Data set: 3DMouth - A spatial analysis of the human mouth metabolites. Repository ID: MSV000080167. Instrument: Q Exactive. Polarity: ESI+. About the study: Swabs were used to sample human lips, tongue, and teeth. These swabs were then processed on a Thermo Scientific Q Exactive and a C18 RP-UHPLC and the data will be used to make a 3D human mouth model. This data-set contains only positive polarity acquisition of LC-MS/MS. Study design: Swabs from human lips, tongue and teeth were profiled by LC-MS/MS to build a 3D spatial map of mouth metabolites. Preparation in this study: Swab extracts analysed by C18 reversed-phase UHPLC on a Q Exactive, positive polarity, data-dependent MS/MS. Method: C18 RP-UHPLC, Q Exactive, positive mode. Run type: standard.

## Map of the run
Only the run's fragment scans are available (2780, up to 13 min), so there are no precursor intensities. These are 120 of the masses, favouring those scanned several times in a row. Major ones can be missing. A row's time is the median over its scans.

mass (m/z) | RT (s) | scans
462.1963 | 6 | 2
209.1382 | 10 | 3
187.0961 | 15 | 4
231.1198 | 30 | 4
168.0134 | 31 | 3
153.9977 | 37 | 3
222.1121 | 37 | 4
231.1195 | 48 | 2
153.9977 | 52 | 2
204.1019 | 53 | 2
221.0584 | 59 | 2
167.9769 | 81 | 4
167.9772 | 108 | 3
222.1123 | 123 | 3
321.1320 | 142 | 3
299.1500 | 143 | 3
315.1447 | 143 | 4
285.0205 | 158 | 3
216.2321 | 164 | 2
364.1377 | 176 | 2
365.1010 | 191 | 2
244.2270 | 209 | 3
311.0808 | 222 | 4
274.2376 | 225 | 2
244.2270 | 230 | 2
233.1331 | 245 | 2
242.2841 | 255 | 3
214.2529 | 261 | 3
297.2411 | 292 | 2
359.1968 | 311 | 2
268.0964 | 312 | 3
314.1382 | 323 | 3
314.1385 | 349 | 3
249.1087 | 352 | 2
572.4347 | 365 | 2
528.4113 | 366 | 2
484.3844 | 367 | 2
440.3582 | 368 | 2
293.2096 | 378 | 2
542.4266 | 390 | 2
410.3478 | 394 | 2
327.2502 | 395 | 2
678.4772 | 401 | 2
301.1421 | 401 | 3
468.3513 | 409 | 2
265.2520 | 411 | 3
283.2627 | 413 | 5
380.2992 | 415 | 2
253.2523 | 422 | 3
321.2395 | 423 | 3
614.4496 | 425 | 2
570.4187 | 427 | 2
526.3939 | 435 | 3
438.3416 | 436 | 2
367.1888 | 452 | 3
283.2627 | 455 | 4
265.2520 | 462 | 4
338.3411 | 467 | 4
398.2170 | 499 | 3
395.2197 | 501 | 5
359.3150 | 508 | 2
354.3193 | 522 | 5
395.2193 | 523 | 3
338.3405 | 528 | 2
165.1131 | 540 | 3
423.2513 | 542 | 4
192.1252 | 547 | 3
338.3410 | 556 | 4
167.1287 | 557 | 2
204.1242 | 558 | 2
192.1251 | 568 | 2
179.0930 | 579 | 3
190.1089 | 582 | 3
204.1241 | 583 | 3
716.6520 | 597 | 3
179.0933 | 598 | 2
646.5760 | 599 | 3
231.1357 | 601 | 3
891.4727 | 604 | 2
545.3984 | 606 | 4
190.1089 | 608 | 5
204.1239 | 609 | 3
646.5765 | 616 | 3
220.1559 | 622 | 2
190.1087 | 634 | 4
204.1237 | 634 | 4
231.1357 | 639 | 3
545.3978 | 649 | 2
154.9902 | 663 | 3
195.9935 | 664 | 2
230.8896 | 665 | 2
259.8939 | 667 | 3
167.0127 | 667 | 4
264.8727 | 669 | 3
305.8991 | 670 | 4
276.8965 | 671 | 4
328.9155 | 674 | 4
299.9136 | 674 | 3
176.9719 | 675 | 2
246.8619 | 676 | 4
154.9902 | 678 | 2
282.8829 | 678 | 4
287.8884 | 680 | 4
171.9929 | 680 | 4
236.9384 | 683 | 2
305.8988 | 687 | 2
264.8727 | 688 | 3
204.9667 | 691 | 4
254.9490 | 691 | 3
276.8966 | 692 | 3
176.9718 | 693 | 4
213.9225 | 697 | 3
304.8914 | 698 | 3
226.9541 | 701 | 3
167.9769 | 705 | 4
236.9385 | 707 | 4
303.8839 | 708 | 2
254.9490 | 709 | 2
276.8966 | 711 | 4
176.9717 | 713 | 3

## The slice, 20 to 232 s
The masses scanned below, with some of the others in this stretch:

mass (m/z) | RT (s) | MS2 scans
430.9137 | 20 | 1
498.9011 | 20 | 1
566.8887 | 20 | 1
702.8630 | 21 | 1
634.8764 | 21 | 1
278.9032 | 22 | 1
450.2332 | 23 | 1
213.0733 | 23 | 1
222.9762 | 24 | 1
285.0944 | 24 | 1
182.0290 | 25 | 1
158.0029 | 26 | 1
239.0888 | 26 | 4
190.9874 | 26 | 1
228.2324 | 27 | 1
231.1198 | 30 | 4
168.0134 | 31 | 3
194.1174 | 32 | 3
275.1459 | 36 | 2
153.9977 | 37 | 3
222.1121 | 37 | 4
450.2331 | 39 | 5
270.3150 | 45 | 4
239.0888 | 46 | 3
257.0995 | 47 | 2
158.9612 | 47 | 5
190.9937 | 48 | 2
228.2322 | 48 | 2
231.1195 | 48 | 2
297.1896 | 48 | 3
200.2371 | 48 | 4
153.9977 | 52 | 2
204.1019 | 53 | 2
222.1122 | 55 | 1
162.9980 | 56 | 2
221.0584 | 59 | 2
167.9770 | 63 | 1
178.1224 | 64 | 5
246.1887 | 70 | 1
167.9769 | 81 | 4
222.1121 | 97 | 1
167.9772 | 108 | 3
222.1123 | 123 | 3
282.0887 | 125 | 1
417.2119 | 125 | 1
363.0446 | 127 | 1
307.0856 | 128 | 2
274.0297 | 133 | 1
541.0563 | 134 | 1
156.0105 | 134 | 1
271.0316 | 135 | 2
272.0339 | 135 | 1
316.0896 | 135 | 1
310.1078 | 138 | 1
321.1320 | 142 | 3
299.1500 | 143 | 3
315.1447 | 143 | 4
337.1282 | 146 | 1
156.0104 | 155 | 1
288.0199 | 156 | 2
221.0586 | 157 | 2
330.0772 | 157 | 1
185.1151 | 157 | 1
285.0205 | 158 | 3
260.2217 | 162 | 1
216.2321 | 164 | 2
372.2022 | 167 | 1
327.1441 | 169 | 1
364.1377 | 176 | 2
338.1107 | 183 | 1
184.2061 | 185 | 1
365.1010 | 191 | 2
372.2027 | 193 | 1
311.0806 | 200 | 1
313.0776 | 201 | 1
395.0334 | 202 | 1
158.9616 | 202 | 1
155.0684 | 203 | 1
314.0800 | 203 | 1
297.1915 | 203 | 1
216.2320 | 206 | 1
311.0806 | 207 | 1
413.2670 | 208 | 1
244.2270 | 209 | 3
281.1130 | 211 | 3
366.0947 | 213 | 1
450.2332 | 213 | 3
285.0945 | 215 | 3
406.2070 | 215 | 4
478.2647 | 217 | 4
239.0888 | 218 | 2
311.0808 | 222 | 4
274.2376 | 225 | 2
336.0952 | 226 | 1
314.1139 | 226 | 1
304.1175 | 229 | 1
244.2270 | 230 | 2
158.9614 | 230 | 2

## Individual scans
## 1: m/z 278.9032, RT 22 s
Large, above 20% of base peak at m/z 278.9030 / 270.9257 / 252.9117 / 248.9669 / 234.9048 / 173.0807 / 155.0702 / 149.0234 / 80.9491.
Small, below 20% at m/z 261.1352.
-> Likely inorganic or metal-containing ion.

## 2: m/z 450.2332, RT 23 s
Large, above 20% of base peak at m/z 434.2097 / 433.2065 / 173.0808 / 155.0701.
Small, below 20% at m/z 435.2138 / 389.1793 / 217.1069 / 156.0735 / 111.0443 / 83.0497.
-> [M+NH4]+ of C20H32O10, probably 1,4,7,14,17,20-hexaoxacyclohexacosane-8,13,21,26-tetrone, O=C1CCCCC(=O)OCCOCCOC(=O)CCCCC(=O)OCCOCCO1. Class: Carboxylic acids and derivatives.
Candidates for C20H32O10 [M+NH4]+, with the chance of each: 1,4,7,14,17,20-hexaoxacyclohexacosane-8,13,21,26-tetrone, O=C1CCCCC(=O)OCCOCCOC(=O)CCCCC(=O)OCCOCCO1 74%; something else 26%
Peak assignments: 83.0497 C5H7O+; 111.0443 C6H7O2+; 173.0808 C8H13O4+; 217.1069 C10H17O5+; 389.1793 C18H29O9+ (loss of C2H7NO); 433.2065 C20H33O10+ (loss of NH3)

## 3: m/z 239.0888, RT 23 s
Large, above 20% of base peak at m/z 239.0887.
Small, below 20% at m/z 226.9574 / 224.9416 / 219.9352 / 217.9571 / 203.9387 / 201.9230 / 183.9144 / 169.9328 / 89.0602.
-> The ion is C10H16NaO5+. Another ion of the same compound would help confirm this.

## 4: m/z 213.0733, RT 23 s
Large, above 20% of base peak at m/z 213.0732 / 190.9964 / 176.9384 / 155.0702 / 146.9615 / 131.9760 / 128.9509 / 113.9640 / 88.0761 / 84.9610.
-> Best ion formula, uncertain: C8H14NaO5+. Another ion of the same compound would help confirm this. Much of the strong signal is not assigned to this ion.

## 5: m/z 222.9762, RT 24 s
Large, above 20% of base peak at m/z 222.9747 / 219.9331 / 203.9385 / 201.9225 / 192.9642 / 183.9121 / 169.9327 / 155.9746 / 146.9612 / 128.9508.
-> Likely inorganic or metal-containing ion.

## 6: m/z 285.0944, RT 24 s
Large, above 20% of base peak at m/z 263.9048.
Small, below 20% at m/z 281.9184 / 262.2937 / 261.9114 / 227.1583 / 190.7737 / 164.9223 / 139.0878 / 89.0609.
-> Best ion formula, uncertain: C11H18NaO7+. Another ion of the same compound would help confirm this.

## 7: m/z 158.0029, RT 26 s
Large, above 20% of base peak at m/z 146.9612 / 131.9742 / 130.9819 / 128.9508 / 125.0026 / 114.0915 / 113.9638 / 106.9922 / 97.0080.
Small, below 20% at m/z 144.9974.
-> Likely inorganic or metal-containing ion.

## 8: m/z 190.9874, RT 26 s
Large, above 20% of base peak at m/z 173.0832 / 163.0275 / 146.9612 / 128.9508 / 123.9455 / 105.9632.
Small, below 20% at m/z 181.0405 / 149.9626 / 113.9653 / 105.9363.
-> Likely inorganic or metal-containing ion.

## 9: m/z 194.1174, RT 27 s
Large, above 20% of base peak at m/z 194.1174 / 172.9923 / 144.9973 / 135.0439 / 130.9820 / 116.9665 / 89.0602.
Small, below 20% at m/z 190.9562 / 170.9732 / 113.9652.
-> Best ion formula, uncertain: C11H16NO2+. Much of the strong signal is not assigned to this ion.

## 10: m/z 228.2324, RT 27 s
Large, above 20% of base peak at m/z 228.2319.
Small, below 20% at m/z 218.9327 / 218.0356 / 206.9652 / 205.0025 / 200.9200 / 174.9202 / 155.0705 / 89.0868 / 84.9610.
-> Best ion formula, uncertain: C14H30NO+. This scan alone may not settle the call.

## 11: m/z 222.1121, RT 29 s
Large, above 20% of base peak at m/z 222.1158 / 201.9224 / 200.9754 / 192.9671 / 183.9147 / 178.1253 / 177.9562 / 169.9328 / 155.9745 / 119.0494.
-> Best ion formula, uncertain: C12H16NO3+. This scan alone may not settle the call. Much of the strong signal is not assigned to this ion.

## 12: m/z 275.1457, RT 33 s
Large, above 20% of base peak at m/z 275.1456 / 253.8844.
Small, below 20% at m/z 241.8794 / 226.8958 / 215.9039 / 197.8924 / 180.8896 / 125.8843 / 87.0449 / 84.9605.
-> Likely inorganic or metal-containing ion.

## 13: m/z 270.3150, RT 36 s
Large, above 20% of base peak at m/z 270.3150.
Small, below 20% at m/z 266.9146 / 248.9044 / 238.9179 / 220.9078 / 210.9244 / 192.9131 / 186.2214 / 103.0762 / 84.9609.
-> Best ion formula, uncertain: C18H40N+.

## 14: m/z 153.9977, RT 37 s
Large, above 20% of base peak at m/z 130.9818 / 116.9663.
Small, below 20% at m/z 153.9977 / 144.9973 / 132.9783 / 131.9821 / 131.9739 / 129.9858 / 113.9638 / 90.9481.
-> Likely inorganic or metal-containing ion.

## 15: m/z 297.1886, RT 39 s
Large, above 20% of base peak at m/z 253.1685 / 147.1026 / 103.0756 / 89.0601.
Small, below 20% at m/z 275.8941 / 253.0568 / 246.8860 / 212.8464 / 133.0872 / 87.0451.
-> Tentatively hexaethylene glycol monomethyl ether, COCCOCCOCCOCCOCCOCCO (C13H28O7, [M+H]+). This scan alone may not settle the call.
Candidates for C13H28O7 [M+H]+, with the chance of each: hexaethylene glycol monomethyl ether, COCCOCCOCCOCCOCCOCCO 67%; something else 33%
Peak assignments: 87.0451 C4H7O2+; 89.0601 C4H9O2+; 103.0756 C5H11O2+ (loss of C8H18O5); 133.0872 C6H13O3+ (loss of C7H16O4); 147.1026 C7H15O3+ (loss of C6H14O4); 253.1685 C11H25O6+ (loss of C2H4O)

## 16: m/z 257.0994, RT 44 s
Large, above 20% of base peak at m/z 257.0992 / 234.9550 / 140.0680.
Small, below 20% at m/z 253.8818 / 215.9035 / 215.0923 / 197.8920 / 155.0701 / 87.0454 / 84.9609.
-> The ion is C10H18NaO6+. Another ion of the same compound would help confirm this.

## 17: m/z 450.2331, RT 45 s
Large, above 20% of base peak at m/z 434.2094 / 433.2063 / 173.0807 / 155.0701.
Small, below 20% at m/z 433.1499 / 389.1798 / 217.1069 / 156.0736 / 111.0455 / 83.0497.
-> [M+NH4]+ of C20H32O10, probably 1,4,7,14,17,20-hexaoxacyclohexacosane-8,13,21,26-tetrone, O=C1CCCCC(=O)OCCOCCOC(=O)CCCCC(=O)OCCOCCO1.
Candidates for C20H32O10 [M+NH4]+, with the chance of each: 1,4,7,14,17,20-hexaoxacyclohexacosane-8,13,21,26-tetrone, O=C1CCCCC(=O)OCCOCCOC(=O)CCCCC(=O)OCCOCCO1 74%; something else 26%
Peak assignments: 83.0497 C5H7O+; 111.0455 C6H7O2+; 173.0807 C8H13O4+; 217.1069 C10H17O5+; 389.1798 C18H29O9+ (loss of C2H7NO); 433.2063 C20H33O10+ (loss of NH3)

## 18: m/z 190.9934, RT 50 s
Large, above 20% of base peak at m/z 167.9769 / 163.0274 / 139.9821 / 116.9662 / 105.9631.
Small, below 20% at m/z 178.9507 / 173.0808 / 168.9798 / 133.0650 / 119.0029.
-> Likely inorganic or metal-containing ion.

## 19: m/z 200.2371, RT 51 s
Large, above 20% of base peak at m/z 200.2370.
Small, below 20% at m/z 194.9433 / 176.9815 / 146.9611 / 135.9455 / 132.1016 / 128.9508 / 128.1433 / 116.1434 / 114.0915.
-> Best ion formula, uncertain: C13H30N+. This scan alone may not settle the call.

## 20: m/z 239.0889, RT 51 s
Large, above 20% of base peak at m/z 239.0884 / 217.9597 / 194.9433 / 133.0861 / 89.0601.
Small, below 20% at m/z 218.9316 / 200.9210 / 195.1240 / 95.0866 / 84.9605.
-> Tentatively Lactone G (AA-DEG), O=C1CCCCC(=O)OCCOCCO1 (C10H16O5, [M+Na]+). Another ion of the same compound would help confirm this.
Peak assignments: 89.0601 C4H9O2+ (loss of C6H7NaO3); 95.0866 C7H11+ (loss of C3H5NaO5); 133.0861 C6H13O3+ (loss of C4H3NaO2); 239.0884 C10H16NaO5+ precursor

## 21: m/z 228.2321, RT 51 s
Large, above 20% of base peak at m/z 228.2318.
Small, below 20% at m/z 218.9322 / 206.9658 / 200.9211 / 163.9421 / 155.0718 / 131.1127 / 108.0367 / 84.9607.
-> Likely inorganic or metal-containing ion.

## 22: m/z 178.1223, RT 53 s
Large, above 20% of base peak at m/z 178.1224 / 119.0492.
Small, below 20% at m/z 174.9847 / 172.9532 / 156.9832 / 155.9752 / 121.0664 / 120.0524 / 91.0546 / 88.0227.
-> The ion is C11H16NO+. This scan alone may not settle the call.
Peak assignments: 91.0546 C7H7+ (loss of C4H9NO); 119.0492 C8H7O+ (loss of C3H9N); 121.0664 C8H9O+ (loss of C3H7N); 178.1224 C11H16NO+ precursor

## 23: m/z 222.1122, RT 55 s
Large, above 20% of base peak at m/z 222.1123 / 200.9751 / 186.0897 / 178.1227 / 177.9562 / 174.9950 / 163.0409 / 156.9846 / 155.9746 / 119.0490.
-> The ion is C12H16NO3+. This scan alone may not settle the call. Much of the strong signal is not assigned to this ion.

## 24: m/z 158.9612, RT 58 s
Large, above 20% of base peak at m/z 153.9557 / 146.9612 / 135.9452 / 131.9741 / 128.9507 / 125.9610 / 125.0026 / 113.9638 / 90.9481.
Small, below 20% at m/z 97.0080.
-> Likely inorganic or metal-containing ion.

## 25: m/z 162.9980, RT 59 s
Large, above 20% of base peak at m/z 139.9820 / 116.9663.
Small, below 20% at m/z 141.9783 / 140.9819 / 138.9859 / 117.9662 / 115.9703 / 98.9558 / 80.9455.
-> Likely inorganic or metal-containing ion.

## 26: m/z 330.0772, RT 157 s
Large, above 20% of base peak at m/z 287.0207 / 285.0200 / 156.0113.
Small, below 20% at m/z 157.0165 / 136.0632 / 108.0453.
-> Precursor loses C2H7N to 285.0200. Candidate ion formulas, none certain: C12H16N3O6S+ 0.27. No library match.

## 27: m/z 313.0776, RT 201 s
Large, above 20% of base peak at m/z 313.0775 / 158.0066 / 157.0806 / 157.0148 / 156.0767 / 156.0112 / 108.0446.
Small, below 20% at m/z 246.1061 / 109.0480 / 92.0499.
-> [M+H]+ of C12H14N4O4S; a weak lead is Sulfadimethoxine, COc1cc(NS(=O)(=O)c2ccc(N)cc2)nc(OC)n1 or something close to it. The selected precursor is its M+2 isotope peak.

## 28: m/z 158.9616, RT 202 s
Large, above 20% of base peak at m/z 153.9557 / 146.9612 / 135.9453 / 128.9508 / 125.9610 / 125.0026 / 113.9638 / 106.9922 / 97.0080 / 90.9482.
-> Likely salt cluster ion.

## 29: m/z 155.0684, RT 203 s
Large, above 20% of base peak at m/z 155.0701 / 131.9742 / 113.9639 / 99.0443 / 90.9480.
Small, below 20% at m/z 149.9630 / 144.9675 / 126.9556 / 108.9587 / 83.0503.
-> Likely inorganic or metal-containing ion. This scan alone may not settle the call.

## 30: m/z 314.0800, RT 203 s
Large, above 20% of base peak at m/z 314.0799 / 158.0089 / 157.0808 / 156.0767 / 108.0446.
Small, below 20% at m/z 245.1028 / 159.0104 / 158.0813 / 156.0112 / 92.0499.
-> Candidate ion formulas, none certain: C12H16N3O5S+ 0.46. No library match.

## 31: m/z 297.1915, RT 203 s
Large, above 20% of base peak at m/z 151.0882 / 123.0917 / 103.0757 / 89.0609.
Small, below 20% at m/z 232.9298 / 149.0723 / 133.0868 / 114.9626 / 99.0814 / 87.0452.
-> Best ion formula, uncertain: C13H29O7+. Much of the strong signal is not assigned to this ion.

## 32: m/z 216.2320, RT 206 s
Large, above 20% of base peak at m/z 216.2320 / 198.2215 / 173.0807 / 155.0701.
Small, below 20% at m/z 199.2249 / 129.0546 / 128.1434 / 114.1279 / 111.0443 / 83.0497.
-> Precursor loses H2O to 198.2215. By mass alone: 128.1434 C8H18N+, 114.1279 C7H16N+. No formula scored well. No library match.

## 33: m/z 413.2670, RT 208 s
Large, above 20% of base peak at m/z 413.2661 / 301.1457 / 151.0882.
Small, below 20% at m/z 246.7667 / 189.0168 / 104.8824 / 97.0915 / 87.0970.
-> Best ion formula, uncertain: C24H38NaO4+.

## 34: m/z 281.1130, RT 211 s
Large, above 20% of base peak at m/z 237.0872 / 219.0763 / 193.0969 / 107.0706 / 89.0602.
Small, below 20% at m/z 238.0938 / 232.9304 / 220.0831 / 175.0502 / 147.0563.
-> Candidate ion formulas, none certain: C13H17N2O5+ 0.56. The first would be C13H16N2O5 as [M+H]+. If C13H17N2O5+: fragment formulas: 237.0872 C11H13N2O4+, 219.0763 C11H11N2O3+, 193.0969 C10H13N2O2+, 175.0502 C9H7N2O2+, 147.0563 C8H7N2O+, 107.0706 C4H11O3+, 89.0602 C4H9O2+. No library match.

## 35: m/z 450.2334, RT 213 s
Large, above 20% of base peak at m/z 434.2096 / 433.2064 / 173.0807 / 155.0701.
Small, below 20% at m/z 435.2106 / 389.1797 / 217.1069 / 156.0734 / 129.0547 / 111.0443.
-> [M+NH4]+ of C20H32O10, probably 1,4,7,14,17,20-hexaoxacyclohexacosane-8,13,21,26-tetrone, O=C1CCCCC(=O)OCCOCCOC(=O)CCCCC(=O)OCCOCCO1. Class: Carboxylic acids and derivatives.
Candidates for C20H32O10 [M+NH4]+, with the chance of each: 1,4,7,14,17,20-hexaoxacyclohexacosane-8,13,21,26-tetrone, O=C1CCCCC(=O)OCCOCCOC(=O)CCCCC(=O)OCCOCCO1 74%; something else 26%
Peak assignments: 111.0443 C6H7O2+; 173.0807 C8H13O4+; 217.1069 C10H17O5+; 389.1797 C18H29O9+ (loss of C2H7NO); 433.2064 C20H33O10+ (loss of NH3)

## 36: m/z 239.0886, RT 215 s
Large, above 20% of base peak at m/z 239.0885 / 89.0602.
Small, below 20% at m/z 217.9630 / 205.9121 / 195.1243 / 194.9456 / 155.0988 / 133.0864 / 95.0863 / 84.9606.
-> Tentatively Lactone G (AA-DEG), O=C1CCCCC(=O)OCCOCCO1 (C10H16O5, [M+Na]+). Another ion of the same compound would help confirm this.
Peak assignments: 89.0602 C4H9O2+ (loss of C6H7NaO3); 95.0863 C7H11+ (loss of C3H5NaO5); 133.0864 C6H13O3+ (loss of C4H3NaO2); 239.0885 C10H16NaO5+ precursor

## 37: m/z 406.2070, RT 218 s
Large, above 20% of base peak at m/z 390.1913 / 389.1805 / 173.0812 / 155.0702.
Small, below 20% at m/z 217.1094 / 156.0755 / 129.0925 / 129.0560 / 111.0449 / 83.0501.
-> [M+NH4]+ of C18H28O9; a weak lead is 1,4,7,14,17-pentaoxacyclotricosane-8,13,18,23-tetrone, O=C1CCCCC(=O)OCCOC(=O)CCCCC(=O)OCCOCCO1 or something close to it. Class: Carboxylic acids and derivatives.
Candidates for C18H28O9 [M+NH4]+, with the chance of each: 1,4,7,14,17-pentaoxacyclotricosane-8,13,18,23-tetrone, O=C1CCCCC(=O)OCCOC(=O)CCCCC(=O)OCCOCCO1 38%; something else 62%
Peak assignments: 83.0501 C5H7O+; 111.0449 C6H7O2+; 129.0560 C6H9O3+; 129.0925 C7H13O2+; 173.0812 C8H13O4+; 217.1094 C10H17O5+ (loss of C8H15NO4); 389.1805 C18H29O9+ (loss of NH3)

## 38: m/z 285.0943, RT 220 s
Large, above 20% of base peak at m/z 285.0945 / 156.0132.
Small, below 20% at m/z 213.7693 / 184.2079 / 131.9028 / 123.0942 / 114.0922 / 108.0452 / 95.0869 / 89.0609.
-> Best ion formula, uncertain: C11H18NaO7+. Another ion of the same compound would help confirm this.

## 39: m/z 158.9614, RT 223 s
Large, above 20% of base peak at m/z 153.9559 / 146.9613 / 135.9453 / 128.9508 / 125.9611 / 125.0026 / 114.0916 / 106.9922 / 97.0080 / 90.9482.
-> Likely salt cluster ion.

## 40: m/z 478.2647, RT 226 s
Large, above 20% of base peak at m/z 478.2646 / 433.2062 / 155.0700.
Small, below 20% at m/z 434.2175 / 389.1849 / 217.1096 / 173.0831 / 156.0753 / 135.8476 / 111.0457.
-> Best ion formula, uncertain: C22H40NO10+. Another ion of the same compound would help confirm this.
Peak assignments: 111.0457 C6H7O2+; 173.0831 C8H13O4+; 217.1096 C10H17O5+; 433.2062 C20H33O10+ (loss of C2H7N); 478.2646 C22H40NO10+ precursor

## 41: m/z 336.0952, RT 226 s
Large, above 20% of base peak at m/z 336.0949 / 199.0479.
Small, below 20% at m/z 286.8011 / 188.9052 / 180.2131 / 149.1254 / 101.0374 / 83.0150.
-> Likely formula C16H15N3O4 ([M+Na]+, ion C16H15N3NaO4+). This scan alone may not settle the call.
Peak assignments: 83.0150 C4H3O2+; 199.0479 C9H8N2NaO2+ (loss of C7H7NO2); 336.0949 C16H15N3NaO4+ precursor

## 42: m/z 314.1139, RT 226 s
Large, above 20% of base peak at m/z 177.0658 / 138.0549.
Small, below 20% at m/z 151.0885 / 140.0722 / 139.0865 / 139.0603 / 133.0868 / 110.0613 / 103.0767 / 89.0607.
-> Elutes with scan 41, and together they fit one molecule, C16H15N3O4, as [M+Na]+ there and [M+H]+ here. So this ion is probably C16H16N3O4+.
Peak assignments: 110.0613 C6H8NO+; 138.0549 C7H8NO2+ (loss of C9H8N2O2); 139.0865 C7H11N2O+ (loss of C9H5NO3); 140.0722 C7H10NO2+ (loss of C9H6N2O2); 151.0885 C8H11N2O+ (loss of C8H5NO3); 177.0658 C9H9N2O2+ (loss of C7H7NO2)

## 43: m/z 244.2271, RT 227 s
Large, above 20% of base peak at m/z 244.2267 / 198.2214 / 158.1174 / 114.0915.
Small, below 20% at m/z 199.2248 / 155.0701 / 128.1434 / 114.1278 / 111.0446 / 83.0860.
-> Likely formula C14H29NO2 ([M+H]+, ion C14H30NO2+). This scan alone may not settle the call.
Peak assignments: 83.0860 C6H11+ (loss of C8H19NO2); 114.0915 C6H12NO+ (loss of C8H18O); 114.1278 C7H16N+ (loss of C7H14O2); 128.1434 C8H18N+ (loss of C6H12O2); 158.1174 C8H16NO2+ (loss of C6H14); 198.2214 C13H28N+ (loss of CH2O2); 244.2267 C14H30NO2+ precursor

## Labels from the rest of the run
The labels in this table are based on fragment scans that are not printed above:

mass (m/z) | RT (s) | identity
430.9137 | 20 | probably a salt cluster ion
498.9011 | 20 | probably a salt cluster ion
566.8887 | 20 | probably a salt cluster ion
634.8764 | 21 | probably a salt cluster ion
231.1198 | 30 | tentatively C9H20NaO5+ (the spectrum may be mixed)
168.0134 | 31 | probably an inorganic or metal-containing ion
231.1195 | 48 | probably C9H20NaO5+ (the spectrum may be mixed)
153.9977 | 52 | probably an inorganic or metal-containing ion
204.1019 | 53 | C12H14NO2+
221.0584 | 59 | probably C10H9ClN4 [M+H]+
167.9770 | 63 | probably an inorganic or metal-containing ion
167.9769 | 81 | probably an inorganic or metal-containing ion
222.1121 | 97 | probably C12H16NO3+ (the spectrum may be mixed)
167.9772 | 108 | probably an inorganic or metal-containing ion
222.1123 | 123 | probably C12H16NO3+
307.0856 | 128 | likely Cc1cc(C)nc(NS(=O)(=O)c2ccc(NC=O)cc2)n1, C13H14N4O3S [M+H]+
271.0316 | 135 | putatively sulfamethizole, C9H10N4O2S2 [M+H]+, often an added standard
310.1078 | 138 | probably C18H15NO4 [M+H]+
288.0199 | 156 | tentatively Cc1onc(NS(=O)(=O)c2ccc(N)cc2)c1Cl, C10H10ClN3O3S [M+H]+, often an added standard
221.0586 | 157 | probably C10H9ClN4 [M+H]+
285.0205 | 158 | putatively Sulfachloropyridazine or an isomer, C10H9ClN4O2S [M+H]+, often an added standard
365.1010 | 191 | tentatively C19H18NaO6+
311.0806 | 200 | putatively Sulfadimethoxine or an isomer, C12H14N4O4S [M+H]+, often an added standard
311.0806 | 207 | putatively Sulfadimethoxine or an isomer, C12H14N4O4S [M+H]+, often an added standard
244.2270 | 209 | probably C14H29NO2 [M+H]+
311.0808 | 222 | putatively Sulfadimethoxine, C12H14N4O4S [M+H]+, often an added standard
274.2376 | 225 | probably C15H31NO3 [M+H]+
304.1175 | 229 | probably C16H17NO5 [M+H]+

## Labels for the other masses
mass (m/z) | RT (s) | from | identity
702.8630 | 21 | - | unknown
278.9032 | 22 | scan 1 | probably an inorganic or metal-containing ion
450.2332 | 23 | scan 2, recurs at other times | likely 1,4,7,14,17,20-hexaoxacyclohexacosane-8,13,21,26-tetrone, C20H32O10 [M+NH4]+, usually a lab contaminant (perhaps background, or a peak's tail)
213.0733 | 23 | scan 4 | tentatively C8H14NaO5+ (the spectrum may be mixed)
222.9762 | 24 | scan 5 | probably an inorganic or metal-containing ion
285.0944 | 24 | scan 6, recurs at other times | tentatively C11H18NaO7+ (perhaps background, or a peak's tail)
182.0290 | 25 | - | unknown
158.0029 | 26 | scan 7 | probably an inorganic or metal-containing ion
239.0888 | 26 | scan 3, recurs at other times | probably C10H16NaO5+ (perhaps background, or a peak's tail)
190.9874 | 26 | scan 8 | probably an inorganic or metal-containing ion
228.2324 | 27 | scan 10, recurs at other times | tentatively C14H30NO+ (perhaps background, or a peak's tail)
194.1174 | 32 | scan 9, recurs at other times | tentatively C11H16NO2+ (the spectrum may be mixed) (perhaps background, or a peak's tail)
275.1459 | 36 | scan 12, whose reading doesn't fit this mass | unknown
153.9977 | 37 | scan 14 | probably an inorganic or metal-containing ion
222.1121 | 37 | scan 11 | tentatively C12H16NO3+ (the spectrum may be mixed)
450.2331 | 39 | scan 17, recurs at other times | likely 1,4,7,14,17,20-hexaoxacyclohexacosane-8,13,21,26-tetrone, C20H32O10 [M+NH4]+, usually a lab contaminant (perhaps background, or a peak's tail)
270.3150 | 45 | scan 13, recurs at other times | tentatively C18H40N+ (perhaps background, or a peak's tail)
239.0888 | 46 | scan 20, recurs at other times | tentatively Lactone G (AA-DEG), C10H16O5 [M+Na]+, usually a lab contaminant (perhaps background, or a peak's tail)
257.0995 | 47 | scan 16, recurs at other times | probably C10H18NaO6+ (perhaps background, or a peak's tail)
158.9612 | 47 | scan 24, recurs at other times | probably an inorganic or metal-containing ion (perhaps background, or a peak's tail)
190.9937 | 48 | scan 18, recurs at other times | probably an inorganic or metal-containing ion (perhaps background, or a peak's tail)
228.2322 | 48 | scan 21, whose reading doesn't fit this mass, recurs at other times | unknown (perhaps background, or a peak's tail)
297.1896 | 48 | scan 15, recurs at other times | tentatively hexaethylene glycol monomethyl ether, C13H28O7 [M+H]+, usually a lab contaminant (perhaps background, or a peak's tail)
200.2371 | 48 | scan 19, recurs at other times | tentatively C13H30N+ (perhaps background, or a peak's tail)
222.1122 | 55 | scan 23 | probably C12H16NO3+ (the spectrum may be mixed)
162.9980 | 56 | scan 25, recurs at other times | probably an inorganic or metal-containing ion (perhaps background, or a peak's tail)
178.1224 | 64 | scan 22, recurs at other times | probably C11H16NO+ (perhaps background, or a peak's tail)
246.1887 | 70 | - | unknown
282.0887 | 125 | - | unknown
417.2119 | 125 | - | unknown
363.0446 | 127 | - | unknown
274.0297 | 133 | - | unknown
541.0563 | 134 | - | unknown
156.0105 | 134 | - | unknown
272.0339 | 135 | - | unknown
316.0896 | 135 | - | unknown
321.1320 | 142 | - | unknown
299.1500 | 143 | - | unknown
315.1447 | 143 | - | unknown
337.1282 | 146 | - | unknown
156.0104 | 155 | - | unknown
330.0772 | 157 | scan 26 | unknown
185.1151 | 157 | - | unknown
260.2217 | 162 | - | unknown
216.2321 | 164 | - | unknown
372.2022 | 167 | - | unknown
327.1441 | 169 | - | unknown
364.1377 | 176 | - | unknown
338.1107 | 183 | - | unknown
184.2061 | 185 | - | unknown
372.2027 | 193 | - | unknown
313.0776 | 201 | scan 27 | perhaps an isotope peak of C12H15N4O4S+
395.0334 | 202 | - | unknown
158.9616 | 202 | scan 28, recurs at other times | probably a salt cluster ion (perhaps background, or a peak's tail)
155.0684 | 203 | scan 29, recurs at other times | probably an inorganic or metal-containing ion (perhaps background, or a peak's tail)
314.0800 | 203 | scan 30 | unknown
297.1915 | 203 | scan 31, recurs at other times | tentatively C13H29O7+ (the spectrum may be mixed) (perhaps background, or a peak's tail)
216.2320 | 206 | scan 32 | unknown
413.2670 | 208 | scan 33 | tentatively C24H38NaO4+
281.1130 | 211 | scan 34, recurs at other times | unknown (perhaps background, or a peak's tail)
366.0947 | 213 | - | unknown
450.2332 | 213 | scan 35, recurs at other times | likely 1,4,7,14,17,20-hexaoxacyclohexacosane-8,13,21,26-tetrone, C20H32O10 [M+NH4]+, usually a lab contaminant (perhaps background, or a peak's tail)
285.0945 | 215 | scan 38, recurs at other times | tentatively C11H18NaO7+ (perhaps background, or a peak's tail)
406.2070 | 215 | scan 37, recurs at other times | tentatively 1,4,7,14,17-pentaoxacyclotricosane-8,13,18,23-tetrone or an isomer, C18H28O9 [M+NH4]+, usually a lab contaminant (perhaps background, or a peak's tail)
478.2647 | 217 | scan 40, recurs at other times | tentatively C22H40NO10+ (perhaps background, or a peak's tail)
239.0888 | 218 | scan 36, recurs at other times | tentatively Lactone G (AA-DEG), C10H16O5 [M+Na]+, usually a lab contaminant (perhaps background, or a peak's tail)
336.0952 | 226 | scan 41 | probably C16H15N3O4 [M+Na]+
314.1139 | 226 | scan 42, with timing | probably [M+H]+ of the molecule that gives 336.0952 (C16H15N3O4)
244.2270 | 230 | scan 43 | probably C14H29NO2 [M+H]+
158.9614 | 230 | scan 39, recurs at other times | probably a salt cluster ion (perhaps background, or a peak's tail)

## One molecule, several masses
- At 226 s, 2 masses probably come from one molecule, C16H15N3O4: 336.0952 [M+Na]+ and 314.1139 [M+H]+.